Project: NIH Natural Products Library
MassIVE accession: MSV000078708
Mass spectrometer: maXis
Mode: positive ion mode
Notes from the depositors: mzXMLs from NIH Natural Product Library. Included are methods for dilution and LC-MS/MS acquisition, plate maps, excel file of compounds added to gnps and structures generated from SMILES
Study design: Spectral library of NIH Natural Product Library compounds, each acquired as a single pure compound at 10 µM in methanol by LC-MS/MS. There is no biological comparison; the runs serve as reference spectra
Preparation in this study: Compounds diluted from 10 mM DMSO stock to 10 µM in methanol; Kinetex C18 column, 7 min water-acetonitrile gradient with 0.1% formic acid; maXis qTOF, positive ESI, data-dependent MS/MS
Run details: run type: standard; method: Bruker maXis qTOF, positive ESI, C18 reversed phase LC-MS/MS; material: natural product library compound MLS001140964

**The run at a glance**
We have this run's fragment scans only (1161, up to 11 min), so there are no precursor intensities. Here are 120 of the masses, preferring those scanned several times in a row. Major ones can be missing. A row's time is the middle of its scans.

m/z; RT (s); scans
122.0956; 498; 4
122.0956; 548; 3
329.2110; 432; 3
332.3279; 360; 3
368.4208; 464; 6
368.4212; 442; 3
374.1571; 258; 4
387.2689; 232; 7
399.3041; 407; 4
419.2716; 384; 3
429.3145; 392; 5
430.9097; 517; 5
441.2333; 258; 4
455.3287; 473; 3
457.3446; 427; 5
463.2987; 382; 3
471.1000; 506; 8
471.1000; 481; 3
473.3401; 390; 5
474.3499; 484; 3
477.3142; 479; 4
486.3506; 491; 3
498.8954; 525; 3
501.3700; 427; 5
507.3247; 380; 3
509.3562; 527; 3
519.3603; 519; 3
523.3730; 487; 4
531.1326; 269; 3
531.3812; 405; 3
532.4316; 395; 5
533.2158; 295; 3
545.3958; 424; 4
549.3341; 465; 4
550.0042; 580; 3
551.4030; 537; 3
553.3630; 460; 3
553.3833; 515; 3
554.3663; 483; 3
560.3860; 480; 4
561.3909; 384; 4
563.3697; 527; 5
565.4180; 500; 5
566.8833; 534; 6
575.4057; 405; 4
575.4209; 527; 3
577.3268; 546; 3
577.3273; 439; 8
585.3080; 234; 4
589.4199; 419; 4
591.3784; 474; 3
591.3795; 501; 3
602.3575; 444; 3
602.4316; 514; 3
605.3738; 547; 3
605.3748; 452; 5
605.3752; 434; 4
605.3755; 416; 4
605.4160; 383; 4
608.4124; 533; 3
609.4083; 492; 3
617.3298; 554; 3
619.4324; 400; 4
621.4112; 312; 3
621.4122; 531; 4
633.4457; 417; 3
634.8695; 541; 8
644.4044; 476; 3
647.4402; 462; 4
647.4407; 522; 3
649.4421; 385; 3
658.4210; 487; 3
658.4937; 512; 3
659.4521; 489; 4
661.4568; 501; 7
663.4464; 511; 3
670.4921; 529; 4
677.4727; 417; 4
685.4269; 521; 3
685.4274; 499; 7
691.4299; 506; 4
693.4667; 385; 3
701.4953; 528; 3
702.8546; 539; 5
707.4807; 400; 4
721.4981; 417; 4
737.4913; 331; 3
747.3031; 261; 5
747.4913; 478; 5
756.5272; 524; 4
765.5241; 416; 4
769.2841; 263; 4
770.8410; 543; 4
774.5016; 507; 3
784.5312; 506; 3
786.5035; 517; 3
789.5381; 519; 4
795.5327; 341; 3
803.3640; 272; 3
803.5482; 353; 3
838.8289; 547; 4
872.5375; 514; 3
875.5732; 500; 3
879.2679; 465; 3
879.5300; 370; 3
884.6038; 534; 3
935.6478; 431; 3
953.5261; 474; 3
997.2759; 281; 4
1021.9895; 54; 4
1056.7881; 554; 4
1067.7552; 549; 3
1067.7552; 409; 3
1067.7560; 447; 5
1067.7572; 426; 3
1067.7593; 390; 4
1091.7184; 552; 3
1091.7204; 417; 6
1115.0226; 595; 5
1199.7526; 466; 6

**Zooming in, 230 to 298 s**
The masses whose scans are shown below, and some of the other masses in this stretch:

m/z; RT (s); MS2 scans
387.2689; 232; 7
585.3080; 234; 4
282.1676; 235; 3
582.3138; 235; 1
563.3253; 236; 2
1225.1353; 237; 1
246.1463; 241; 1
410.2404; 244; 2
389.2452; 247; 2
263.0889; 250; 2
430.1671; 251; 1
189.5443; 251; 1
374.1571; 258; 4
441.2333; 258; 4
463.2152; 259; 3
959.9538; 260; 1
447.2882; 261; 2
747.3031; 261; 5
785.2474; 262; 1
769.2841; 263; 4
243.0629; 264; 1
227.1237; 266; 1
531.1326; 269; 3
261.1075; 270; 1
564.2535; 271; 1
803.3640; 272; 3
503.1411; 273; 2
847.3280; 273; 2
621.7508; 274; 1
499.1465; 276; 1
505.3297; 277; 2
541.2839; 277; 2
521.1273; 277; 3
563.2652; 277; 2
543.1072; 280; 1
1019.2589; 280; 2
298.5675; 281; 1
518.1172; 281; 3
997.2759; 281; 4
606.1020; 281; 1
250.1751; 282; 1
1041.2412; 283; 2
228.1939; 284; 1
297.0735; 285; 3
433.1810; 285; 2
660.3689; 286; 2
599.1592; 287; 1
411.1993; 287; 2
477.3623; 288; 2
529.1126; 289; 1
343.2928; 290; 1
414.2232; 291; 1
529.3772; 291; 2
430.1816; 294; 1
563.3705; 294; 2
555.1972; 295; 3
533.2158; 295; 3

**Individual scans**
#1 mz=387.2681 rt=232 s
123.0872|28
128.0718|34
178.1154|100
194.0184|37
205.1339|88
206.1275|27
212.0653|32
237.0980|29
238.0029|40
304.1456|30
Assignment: Best ion formula, uncertain: C20H36N4NaO2+. A better scan would help confirm this.

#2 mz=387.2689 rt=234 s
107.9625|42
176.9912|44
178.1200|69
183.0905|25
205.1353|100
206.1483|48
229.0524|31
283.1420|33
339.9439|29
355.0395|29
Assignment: Best ion formula, uncertain: C20H36N4NaO2+. A better scan would help confirm this. Some main peaks are unassigned, so the spectrum may be mixed.

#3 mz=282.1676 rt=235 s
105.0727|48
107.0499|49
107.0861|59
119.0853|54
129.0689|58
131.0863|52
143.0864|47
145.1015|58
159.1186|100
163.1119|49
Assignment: The ion is C15H24NO4+.
Peak formulas, by exact mass: 107.0499 C7H7O+; 107.0861 C8H11+; 119.0853 C9H11+; 129.0689 C10H9+; 131.0863 C10H11+; 143.0864 C11H11+; 145.1015 C11H13+; 159.1186 C12H15+; 163.1119 C11H15O+

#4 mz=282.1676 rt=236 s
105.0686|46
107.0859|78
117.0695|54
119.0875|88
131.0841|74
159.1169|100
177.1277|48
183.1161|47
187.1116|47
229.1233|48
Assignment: The ion is C15H24NO4+.
Peak formulas, by exact mass: 105.0686 C8H9+; 107.0859 C8H11+; 117.0695 C9H9+; 119.0875 C9H11+; 131.0841 C10H11+; 159.1169 C12H15+; 177.1277 C12H17O+; 183.1161 C14H15+; 187.1116 C13H15O+; 229.1233 C15H17O2+ (2 H2O + NH3 lost)

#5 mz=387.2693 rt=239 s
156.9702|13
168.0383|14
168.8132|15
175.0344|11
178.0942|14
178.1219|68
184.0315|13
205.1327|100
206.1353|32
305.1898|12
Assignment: Best ion formula, uncertain: C20H36N4NaO2+. A better scan would help confirm this.
Peak formulas, by exact mass: 178.0942 C7H13N3NaO+

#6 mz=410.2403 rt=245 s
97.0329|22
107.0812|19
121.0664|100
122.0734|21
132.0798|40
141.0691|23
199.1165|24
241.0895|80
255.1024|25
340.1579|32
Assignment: Tentatively CCC(C)C(NC(=O)C1Cc2ccccc2CN1)C(=O)NCc1ccc(OC)cc1 or a related isomer (C24H31N3O3, [M+H]+).
Peak formulas, by exact mass: 107.0812 C3H11N2O2+; 121.0664 C8H9O+; 132.0798 C9H10N+; 141.0691 C11H9+; 255.1024 C16H15O3+
Chance of each structure for C24H31N3O3 [M+H]+: 0.40 CCC(C)C(NC(=O)C1Cc2ccccc2CN1)C(=O)NCc1ccc(OC)cc1; 0.06 COc1ccc(CNC(=O)C(CC(C)C)NC(=O)C2Cc3ccccc3CN2)cc1; 0.54 other

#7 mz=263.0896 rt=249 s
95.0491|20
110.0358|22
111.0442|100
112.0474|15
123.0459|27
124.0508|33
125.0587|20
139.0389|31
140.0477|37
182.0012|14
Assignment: Ion C14H15O5+, likely [M+H]+ of C14H14O5; structure open.
Peak formulas, by exact mass: 95.0491 C6H7O+; 111.0442 C6H7O2+; 123.0459 C7H7O2+; 125.0587 C7H9O2+; 139.0389 C7H7O3+
Chance of each structure for C14H14O5 [M+H]+: 0.08 violaceol i, Cc1cc(O)c(O)c(Oc2cc(C)cc(O)c2O)c1; 0.07 violaceol-II, Cc1cc(O)c(Oc2cc(C)cc(O)c2O)c(O)c1; 0.85 other

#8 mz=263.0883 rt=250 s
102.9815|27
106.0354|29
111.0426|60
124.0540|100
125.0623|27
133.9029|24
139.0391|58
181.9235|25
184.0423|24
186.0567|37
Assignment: The ion is C14H15O5+. A better scan would help confirm this. Some main peaks are unassigned, so the spectrum may be mixed.

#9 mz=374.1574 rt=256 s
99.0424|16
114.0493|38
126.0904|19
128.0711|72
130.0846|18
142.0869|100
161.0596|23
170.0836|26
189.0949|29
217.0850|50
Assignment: Tentatively CCc1cc(=O)oc2c(C)c(OCC(=O)N3CCC(C(=O)O)CC3)ccc12 or a related isomer (C20H23NO6, [M+H]+).

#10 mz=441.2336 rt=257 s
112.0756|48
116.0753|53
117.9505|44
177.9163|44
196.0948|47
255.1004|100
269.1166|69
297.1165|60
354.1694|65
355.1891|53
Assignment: Likely Cc1oc2c(C)c3oc(=O)c(CCC(=O)NCCCN4CCOCC4)c(C)c3cc2c1C (C25H32N2O5, [M+H]+).
Peak formulas, by exact mass: 112.0756 C6H10NO+; 297.1165 C18H17O4+ (piece *C(=O)CCc1c(C)c2cc3c(C)c(C)oc3c(C)c2oc1=O); 354.1694 C21H24NO4+ (piece *CCCNC(=O)CCc1c(C)c2cc3c(C)c(C)oc3c(C)c2oc1=O); 355.1891 C22H27O4+ (C3H6N2O lost)
Chance of each structure for C25H32N2O5 [M+H]+: 0.79 Cc1oc2c(C)c3oc(=O)c(CCC(=O)NCCCN4CCOCC4)c(C)c3cc2c1C; 0.21 other

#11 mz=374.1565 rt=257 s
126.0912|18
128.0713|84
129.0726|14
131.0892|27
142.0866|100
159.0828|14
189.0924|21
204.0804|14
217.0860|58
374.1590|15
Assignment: The ion is C20H24NO6+.
Peak formulas, by exact mass: 126.0912 C7H12NO+; 128.0713 C6H10NO2+; 142.0866 C7H12NO2+; 159.0828 C11H11O+; 189.0924 C12H13O2+; 204.0804 C15H10N+; 217.0860 C13H13O3+; 374.1590 C20H24NO6+ precursor

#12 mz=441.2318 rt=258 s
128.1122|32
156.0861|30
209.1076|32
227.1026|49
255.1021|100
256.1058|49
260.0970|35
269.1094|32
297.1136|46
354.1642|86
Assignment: Tentatively Cc1oc2c(C)c3oc(=O)c(CCC(=O)NCCCN4CCOCC4)c(C)c3cc2c1C or a related isomer (C25H32N2O5, [M+H]+). A better scan would help confirm this.
Peak formulas, by exact mass: 209.1076 C14H13N2+; 227.1026 C10H15N2O4+; 255.1021 C16H15O3+; 297.1136 C18H17O4+
Chance of each structure for C25H32N2O5 [M+H]+: 0.35 Cc1oc2c(C)c3oc(=O)c(CCC(=O)NCCCN4CCOCC4)c(C)c3cc2c1C; 0.65 other

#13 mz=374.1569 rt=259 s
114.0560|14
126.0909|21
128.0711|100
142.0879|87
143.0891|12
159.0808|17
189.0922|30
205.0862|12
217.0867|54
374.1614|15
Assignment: The ion is C20H24NO6+.
Peak formulas, by exact mass: 114.0560 C5H8NO2+; 126.0909 C7H12NO+; 128.0711 C6H10NO2+; 142.0879 C7H12NO2+; 159.0808 C11H11O+; 189.0922 C12H13O2+; 205.0862 C12H13O3+; 217.0867 C13H13O3+; 374.1614 C20H24NO6+ precursor

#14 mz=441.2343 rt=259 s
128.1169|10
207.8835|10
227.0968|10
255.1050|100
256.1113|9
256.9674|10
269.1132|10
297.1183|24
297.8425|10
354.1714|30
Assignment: Likely Cc1oc2c(C)c3oc(=O)c(CCC(=O)NCCCN4CCOCC4)c(C)c3cc2c1C or a close isomer (C25H32N2O5, [M+H]+). Class: Coumarins and derivatives.
Peak formulas, by exact mass: 255.1050 C16H15O3+; 269.1132 C12H17N2O5+; 354.1714 C21H24NO4+ (C4H9NO lost)
Chance of each structure for C25H32N2O5 [M+H]+: 0.43 Cc1oc2c(C)c3oc(=O)c(CCC(=O)NCCCN4CCOCC4)c(C)c3cc2c1C; 0.57 other

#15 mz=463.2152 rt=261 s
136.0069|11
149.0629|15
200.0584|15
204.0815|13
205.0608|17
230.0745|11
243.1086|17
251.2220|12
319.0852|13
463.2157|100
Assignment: Appears at about the same time as scan 10, and the two masses fit one molecule, C25H32N2O5, as [M+H]+ there and [M+Na]+ here. The ion is then C25H32N2NaO5+.
Peak formulas, by exact mass: 204.0815 C15H10N+

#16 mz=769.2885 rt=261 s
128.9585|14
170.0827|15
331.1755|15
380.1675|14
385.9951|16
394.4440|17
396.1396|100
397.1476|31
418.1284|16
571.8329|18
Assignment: Comes out with scan 9, and the two masses fit one molecule, C20H23NO6, as [M+H]+ there and [2M+Na]+ here. From this scan alone: Tentatively Cc1c(C)c2ccc(OCC(=O)N3CCC(C(=O)O)CC3)c(C)c2oc1=O or a related isomer (C20H23NO6, [2M+Na]+). Another ion of the same compound would help confirm this.
Peak formulas, by exact mass: 170.0827 C8H12NO3+

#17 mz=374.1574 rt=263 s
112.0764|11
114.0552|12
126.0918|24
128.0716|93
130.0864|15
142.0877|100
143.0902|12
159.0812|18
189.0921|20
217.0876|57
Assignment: The ion is C20H24NO6+.
Peak formulas, by exact mass: 112.0764 C6H10NO+; 114.0552 C5H8NO2+; 126.0918 C7H12NO+; 128.0716 C6H10NO2+; 130.0864 C6H12NO2+; 142.0877 C7H12NO2+; 159.0812 C11H11O+; 189.0921 C12H13O2+; 217.0876 C13H13O3+

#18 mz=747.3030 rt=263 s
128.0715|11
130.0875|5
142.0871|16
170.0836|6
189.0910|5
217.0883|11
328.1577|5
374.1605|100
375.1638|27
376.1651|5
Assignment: Appears at about the same time as scan 9, and together they fit one molecule, C20H23NO6, as [M+H]+ there and [2M+H]+ here. Going by this scan only: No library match. Candidate ion formulas, none certain: C29H51N2O20+, score 0.13.

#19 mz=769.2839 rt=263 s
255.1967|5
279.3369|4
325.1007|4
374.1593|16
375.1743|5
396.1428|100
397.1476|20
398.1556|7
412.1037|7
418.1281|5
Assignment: Comes out with scan 9, and together they fit one molecule, C20H23NO6, as [M+H]+ there and [2M+Na]+ here. Going by this scan only: Tentatively Cc1c(C)c2ccc(OCC(=O)N3CCC(C(=O)O)CC3)c(C)c2oc1=O or a related isomer (C20H23NO6, [2M+Na]+). Another ion of the same compound would help confirm this.

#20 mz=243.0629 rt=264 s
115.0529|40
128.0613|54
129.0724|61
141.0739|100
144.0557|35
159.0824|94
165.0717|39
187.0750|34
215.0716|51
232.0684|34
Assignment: Best ion formula, uncertain: C14H11O4+. Some main peaks are unassigned, so the spectrum may be mixed.

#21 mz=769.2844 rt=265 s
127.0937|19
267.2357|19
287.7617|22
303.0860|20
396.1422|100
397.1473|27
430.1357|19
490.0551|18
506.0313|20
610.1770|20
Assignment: Comes out with scan 9, and the two masses fit one molecule, C20H23NO6, as [M+H]+ there and [2M+Na]+ here. From this scan alone: Tentatively Cc1c(C)c2ccc(OCC(=O)N3CCC(C(=O)O)CC3)c(C)c2oc1=O or a related isomer (C20H23NO6, [2M+Na]+). Another ion of the same compound would help confirm this.
Peak formulas, by exact mass: 267.2357 C17H31O2+

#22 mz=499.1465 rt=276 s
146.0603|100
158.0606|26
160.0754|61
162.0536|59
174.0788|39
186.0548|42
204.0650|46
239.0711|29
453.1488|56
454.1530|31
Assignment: Formula C28H22N2O7, ion [M+H]+. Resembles EiM07-29406 (c1(=O)cc(-c2ccccc2)c2ccc(OCC(=O)NC(Cc3c[nH]c4ccc(O)cc34)C(=O)O)cc2o1) but not peak for peak; possibly an isomer.
Peak formulas, by exact mass: 146.0603 C9H8NO+; 158.0606 C10H8NO+; 160.0754 C10H10NO+; 186.0548 C11H8NO2+; 204.0650 C11H10NO3+; 239.0711 C15H11O3+; 453.1488 C27H21N2O5+ (CH2O2 lost)

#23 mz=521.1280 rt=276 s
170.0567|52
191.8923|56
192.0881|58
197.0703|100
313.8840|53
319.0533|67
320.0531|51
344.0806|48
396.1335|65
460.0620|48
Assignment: Elutes with scan 22, and the two masses fit one molecule, C28H22N2O7, as [M+H]+ there and [M+Na]+ here. Likely EiM07-29406, O=C(COc1ccc2c(-c3ccccc3)cc(=O)oc2c1)NC(Cc1c[nH]c2ccc(O)cc12)C(=O)O (C28H22N2O7, [M+Na]+). Another ion of the same compound would help confirm this.
Peak formulas, by exact mass: 170.0567 C9H9NNaO+

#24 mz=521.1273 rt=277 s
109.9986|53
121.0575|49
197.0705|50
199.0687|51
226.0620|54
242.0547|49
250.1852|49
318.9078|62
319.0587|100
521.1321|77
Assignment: Appears at about the same time as scan 22, and the two masses fit one molecule, C28H22N2O7, as [M+H]+ there and [M+Na]+ here. Likely EiM07-29406, O=C(COc1ccc2c(-c3ccccc3)cc(=O)oc2c1)NC(Cc1c[nH]c2ccc(O)cc12)C(=O)O (C28H22N2O7, [M+Na]+). Another ion of the same compound would help confirm this.
Peak formulas, by exact mass: 226.0620 C15H9NNa+; 521.1321 C28H22N2NaO7+ precursor

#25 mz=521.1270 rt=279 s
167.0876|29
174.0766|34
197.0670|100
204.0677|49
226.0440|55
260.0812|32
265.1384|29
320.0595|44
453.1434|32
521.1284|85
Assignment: Comes out with scan 22, and together they fit one molecule, C28H22N2O7, as [M+H]+ there and [M+Na]+ here. The ion is then C28H22N2NaO7+.
Peak formulas, by exact mass: 167.0876 C13H11+; 174.0766 C7H12NO4+; 204.0677 C11H10NO3+; 521.1284 C28H22N2NaO7+ precursor

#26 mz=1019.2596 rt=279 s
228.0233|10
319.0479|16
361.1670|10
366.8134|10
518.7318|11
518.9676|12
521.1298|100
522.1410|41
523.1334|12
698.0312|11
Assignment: Appears at about the same time as scan 23, and together they fit one molecule, C28H22N2O7, as [M+Na]+ there and [2M+Na]+ here. The ion is then C56H44N4NaO14+.

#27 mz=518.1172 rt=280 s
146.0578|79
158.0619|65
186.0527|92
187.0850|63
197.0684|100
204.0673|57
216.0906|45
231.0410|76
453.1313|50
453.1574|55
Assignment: Best ion formula, uncertain: C29H21NNaO7+. Another ion of the same compound would help confirm this.
Peak formulas, by exact mass: 146.0578 C7H9NNaO+; 158.0619 C10H8NO+; 186.0527 C9H9NNaO2+; 204.0673 C11H10NO3+; 231.0410 C14H8NaO2+; 453.1313 C28H21O6+ (CNNaO lost)

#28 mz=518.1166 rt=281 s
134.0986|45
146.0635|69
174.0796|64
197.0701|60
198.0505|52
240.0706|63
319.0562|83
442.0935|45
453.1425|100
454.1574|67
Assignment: Best ion formula, uncertain: C29H21NNaO7+. Another ion of the same compound would help confirm this.

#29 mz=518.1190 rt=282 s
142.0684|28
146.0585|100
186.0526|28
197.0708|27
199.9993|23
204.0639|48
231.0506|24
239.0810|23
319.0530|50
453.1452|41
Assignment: Best ion formula, uncertain: C29H21NNaO7+. Another ion of the same compound would help confirm this.
Peak formulas, by exact mass: 146.0585 C7H9NNaO+; 186.0526 C9H9NNaO2+

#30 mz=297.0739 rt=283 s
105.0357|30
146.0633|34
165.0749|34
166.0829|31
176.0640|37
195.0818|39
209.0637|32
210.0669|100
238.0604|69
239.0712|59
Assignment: Best ion formula, uncertain: C17H13O5+. A better scan would help confirm this.

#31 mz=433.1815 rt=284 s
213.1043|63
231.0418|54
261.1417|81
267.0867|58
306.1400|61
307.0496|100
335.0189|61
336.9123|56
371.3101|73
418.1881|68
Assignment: Best ion formula, uncertain: C22H26N4NaO4+. Another ion of the same compound would help confirm this.

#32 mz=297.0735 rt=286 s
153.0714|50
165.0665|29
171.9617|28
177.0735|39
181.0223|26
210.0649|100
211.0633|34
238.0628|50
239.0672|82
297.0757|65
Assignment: Ion C17H13O5+, likely [M+H]+ of C17H12O5; structure open. Some main peaks are unassigned, so the spectrum may be mixed.

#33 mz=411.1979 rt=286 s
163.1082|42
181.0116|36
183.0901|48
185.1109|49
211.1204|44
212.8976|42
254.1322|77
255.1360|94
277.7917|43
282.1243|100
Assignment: Tentatively CC(C(=O)NCC1CCCO1)N1C(=O)N2CCc3c([nH]c4ccccc34)C2(C)C1=O or a related isomer (C22H26N4O4, [M+H]+).
Peak formulas, by exact mass: 163.1082 C6H15N2O3+; 211.1204 C9H15N4O2+; 254.1322 C15H16N3O+; 282.1243 C16H16N3O2+

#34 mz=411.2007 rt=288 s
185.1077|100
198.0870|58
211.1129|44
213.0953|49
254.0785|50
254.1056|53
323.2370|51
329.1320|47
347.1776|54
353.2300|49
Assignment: Likely CC(C(=O)NCC1CCCO1)N1C(=O)N2CCc3c([nH]c4ccccc34)C2(C)C1=O or a close isomer (C22H26N4O4, [M+H]+). A better scan would help confirm this.
Peak formulas, by exact mass: 185.1077 C12H13N2+; 198.0870 C8H12N3O3+; 211.1129 C15H15O+; 329.1320 C21H17N2O2+

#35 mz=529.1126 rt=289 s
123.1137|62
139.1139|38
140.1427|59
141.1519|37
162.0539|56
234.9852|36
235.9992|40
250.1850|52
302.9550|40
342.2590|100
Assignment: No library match. No formula scored well. By mass alone: 140.1427 C9H18N+, 139.1139 C9H15O+.

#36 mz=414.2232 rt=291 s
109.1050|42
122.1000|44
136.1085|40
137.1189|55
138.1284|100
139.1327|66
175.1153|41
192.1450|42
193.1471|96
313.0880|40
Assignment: Tentatively CCc1cc(=O)oc2c(C)c(OC(C)C(=O)N3CCC4(O)CCCCC4C3)ccc12 or a related isomer (C24H31NO5, [M+H]+). Some main peaks are unassigned, so the spectrum may be mixed.

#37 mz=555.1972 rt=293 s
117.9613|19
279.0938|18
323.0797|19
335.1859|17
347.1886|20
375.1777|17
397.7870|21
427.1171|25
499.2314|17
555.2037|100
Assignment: Likely CSCCC(NC(=O)C1Cc2c([nH]c3ccccc23)C2c3ccccc3C(=O)N12)C(=O)NCC1CCCO1 or a close isomer (C29H32N4O4S, [M+Na]+). Another ion of the same compound would help confirm this.
Peak formulas, by exact mass: 117.9613 C2NO3S+; 555.2037 C29H32N4NaO4S+ precursor

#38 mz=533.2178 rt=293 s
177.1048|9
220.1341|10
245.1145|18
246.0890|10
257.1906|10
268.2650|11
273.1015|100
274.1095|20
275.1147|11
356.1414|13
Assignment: Elutes with scan 37, and together they fit one molecule, C29H32N4O4S, as [M+Na]+ there and [M+H]+ here. Likely CSCCC(NC(=O)C1Cc2c([nH]c3ccccc23)C2c3ccccc3C(=O)N12)C(=O)NCC1CCCO1 or a close isomer (C29H32N4O4S, [M+H]+).
Peak formulas, by exact mass: 220.1341 C13H18NO2+; 257.1906 C18H25O+

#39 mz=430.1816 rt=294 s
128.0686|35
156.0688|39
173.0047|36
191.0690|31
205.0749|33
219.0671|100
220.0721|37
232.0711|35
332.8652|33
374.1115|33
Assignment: The ion is C23H28NO7+. A better scan would help confirm this.

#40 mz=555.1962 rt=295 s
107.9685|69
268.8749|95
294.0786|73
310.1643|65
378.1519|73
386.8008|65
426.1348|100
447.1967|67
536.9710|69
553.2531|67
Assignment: Likely CSCCC(NC(=O)C1Cc2c([nH]c3ccccc23)C2c3ccccc3C(=O)N12)C(=O)NCC1CCCO1 or a close isomer (C29H32N4O4S, [M+Na]+). Another ion of the same compound would help confirm this.

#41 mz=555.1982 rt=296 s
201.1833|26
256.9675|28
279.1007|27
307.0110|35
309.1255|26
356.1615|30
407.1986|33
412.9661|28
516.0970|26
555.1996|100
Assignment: Likely CSCCC(NC(=O)C1Cc2c([nH]c3ccccc23)C2c3ccccc3C(=O)N12)C(=O)NCC1CCCO1 or a close isomer (C29H32N4O4S, [M+Na]+). Another ion of the same compound would help confirm this.

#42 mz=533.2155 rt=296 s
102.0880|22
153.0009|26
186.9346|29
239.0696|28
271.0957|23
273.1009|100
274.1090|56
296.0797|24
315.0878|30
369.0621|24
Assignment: Comes out with scan 37, and the two masses fit one molecule, C29H32N4O4S, as [M+Na]+ there and [M+H]+ here. Likely CSCCC(NC(=O)C1Cc2c([nH]c3ccccc23)C2c3ccccc3C(=O)N12)C(=O)NCC1CCCO1 or a close isomer (C29H32N4O4S, [M+H]+).
Peak formulas, by exact mass: 153.0009 C7H5O2S+; 239.0696 C15H11O3+; 369.0621 C17H13N4O4S+

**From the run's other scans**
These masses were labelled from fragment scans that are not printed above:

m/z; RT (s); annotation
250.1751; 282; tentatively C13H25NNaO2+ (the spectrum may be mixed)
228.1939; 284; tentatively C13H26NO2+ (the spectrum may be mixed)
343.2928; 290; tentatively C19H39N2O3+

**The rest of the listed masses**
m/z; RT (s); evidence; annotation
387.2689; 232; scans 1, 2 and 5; tentatively C20H36N4NaO2+
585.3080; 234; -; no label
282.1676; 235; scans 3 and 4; C15H24NO4+
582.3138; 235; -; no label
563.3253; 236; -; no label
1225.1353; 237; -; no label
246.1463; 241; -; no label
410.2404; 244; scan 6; tentatively CCC(C)C(NC(=O)C1Cc2ccccc2CN1)C(=O)NCc1ccc(OC)cc1 or an isomer, C24H31N3O3 [M+H]+
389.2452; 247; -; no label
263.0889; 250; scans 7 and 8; probably C14H14O5 [M+H]+
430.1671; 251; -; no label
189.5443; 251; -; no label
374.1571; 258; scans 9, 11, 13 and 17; tentatively CCc1cc(=O)oc2c(C)c(OCC(=O)N3CCC(C(=O)O)CC3)ccc12 or an isomer, C20H23NO6 [M+H]+
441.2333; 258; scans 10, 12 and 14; likely Cc1oc2c(C)c3oc(=O)c(CCC(=O)NCCCN4CCOCC4)c(C)c3cc2c1C, C25H32N2O5 [M+H]+
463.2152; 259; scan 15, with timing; probably [M+Na]+ of the molecule that gives 441.2333 (C25H32N2O5)
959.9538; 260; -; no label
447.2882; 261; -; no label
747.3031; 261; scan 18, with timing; probably [2M+H]+ of the molecule that gives 374.1571 (C20H23NO6)
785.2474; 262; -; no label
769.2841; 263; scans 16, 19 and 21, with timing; tentatively Cc1c(C)c2ccc(OCC(=O)N3CCC(C(=O)O)CC3)c(C)c2oc1=O or an isomer, C20H23NO6 [2M+Na]+, though it may just be [2M+Na]+ of the molecule that gives 374.1571 (C20H23NO6)
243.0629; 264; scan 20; tentatively C14H11O4+ (the spectrum may be mixed)
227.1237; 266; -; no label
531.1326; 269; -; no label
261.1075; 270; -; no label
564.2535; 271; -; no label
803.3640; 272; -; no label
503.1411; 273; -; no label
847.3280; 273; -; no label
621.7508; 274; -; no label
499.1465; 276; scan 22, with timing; probably [M+H]+ of the molecule that gives 521.1273 (likely EiM07-29406)
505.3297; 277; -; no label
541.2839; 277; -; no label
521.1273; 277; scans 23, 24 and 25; likely EiM07-29406, C28H22N2O7 [M+Na]+
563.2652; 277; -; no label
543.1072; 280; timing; probably [M+2Na-H]+ of the molecule that gives 521.1273 (likely EiM07-29406)
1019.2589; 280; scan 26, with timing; probably [2M+Na]+ of the molecule that gives 521.1273 (likely EiM07-29406)
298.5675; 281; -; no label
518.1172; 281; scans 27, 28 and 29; tentatively C29H21NNaO7+
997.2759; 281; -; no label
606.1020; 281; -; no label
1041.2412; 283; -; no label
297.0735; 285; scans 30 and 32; probably C17H12O5 [M+H]+ (the spectrum may be mixed)
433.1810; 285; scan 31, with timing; probably [M+Na]+ of the molecule that gives 411.1993 (C22H26N4O4)
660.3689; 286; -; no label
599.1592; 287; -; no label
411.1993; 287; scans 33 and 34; likely CC(C(=O)NCC1CCCO1)N1C(=O)N2CCc3c([nH]c4ccccc34)C2(C)C1=O or an isomer, C22H26N4O4 [M+H]+
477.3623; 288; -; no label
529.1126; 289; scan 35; no label
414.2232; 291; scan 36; tentatively CCc1cc(=O)oc2c(C)c(OC(C)C(=O)N3CCC4(O)CCCCC4C3)ccc12 or an isomer, C24H31NO5 [M+H]+ (the spectrum may be mixed)
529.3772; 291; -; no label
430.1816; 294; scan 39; probably C23H28NO7+
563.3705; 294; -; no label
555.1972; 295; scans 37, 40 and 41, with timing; probably [M+Na]+ of the molecule that gives 533.2158 (C29H32N4O4S)
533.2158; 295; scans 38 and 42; likely CSCCC(NC(=O)C1Cc2c([nH]c3ccccc23)C2c3ccccc3C(=O)N12)C(=O)NCC1CCCO1 or an isomer, C29H32N4O4S [M+H]+

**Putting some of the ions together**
- At 258 s, 2 masses probably come from one molecule, tentatively CCc1cc(=O)oc2c(C)c(OCC(=O)N3CCC(C(=O)O)CC3)ccc12 or an isomer (C20H23NO6): 374.1571 [M+H]+ and 747.3031 [2M+H]+.
- At 258 s, 2 masses probably come from one molecule, likely Cc1oc2c(C)c3oc(=O)c(CCC(=O)NCCCN4CCOCC4)c(C)c3cc2c1C (C25H32N2O5): 441.2333 [M+H]+ and 463.2152 [M+Na]+.
- At 277 s, 4 masses probably come from one molecule, likely EiM07-29406 (C28H22N2O7): 521.1273 [M+Na]+, 499.1465 [M+H]+, 543.1072 [M+2Na-H]+ and 1019.2589 [2M+Na]+.
- At 287 s, 2 masses probably come from one molecule, likely CC(C(=O)NCC1CCCO1)N1C(=O)N2CCc3c([nH]c4ccccc34)C2(C)C1=O or an isomer (C22H26N4O4): 411.1993 [M+H]+ and 433.1810 [M+Na]+.
- At 295 s, 2 masses probably come from one molecule, likely CSCCC(NC(=O)C1Cc2c([nH]c3ccccc23)C2c3ccccc3C(=O)N12)C(=O)NCC1CCCO1 or an isomer (C29H32N4O4S): 533.2158 [M+H]+ and 555.1972 [M+Na]+.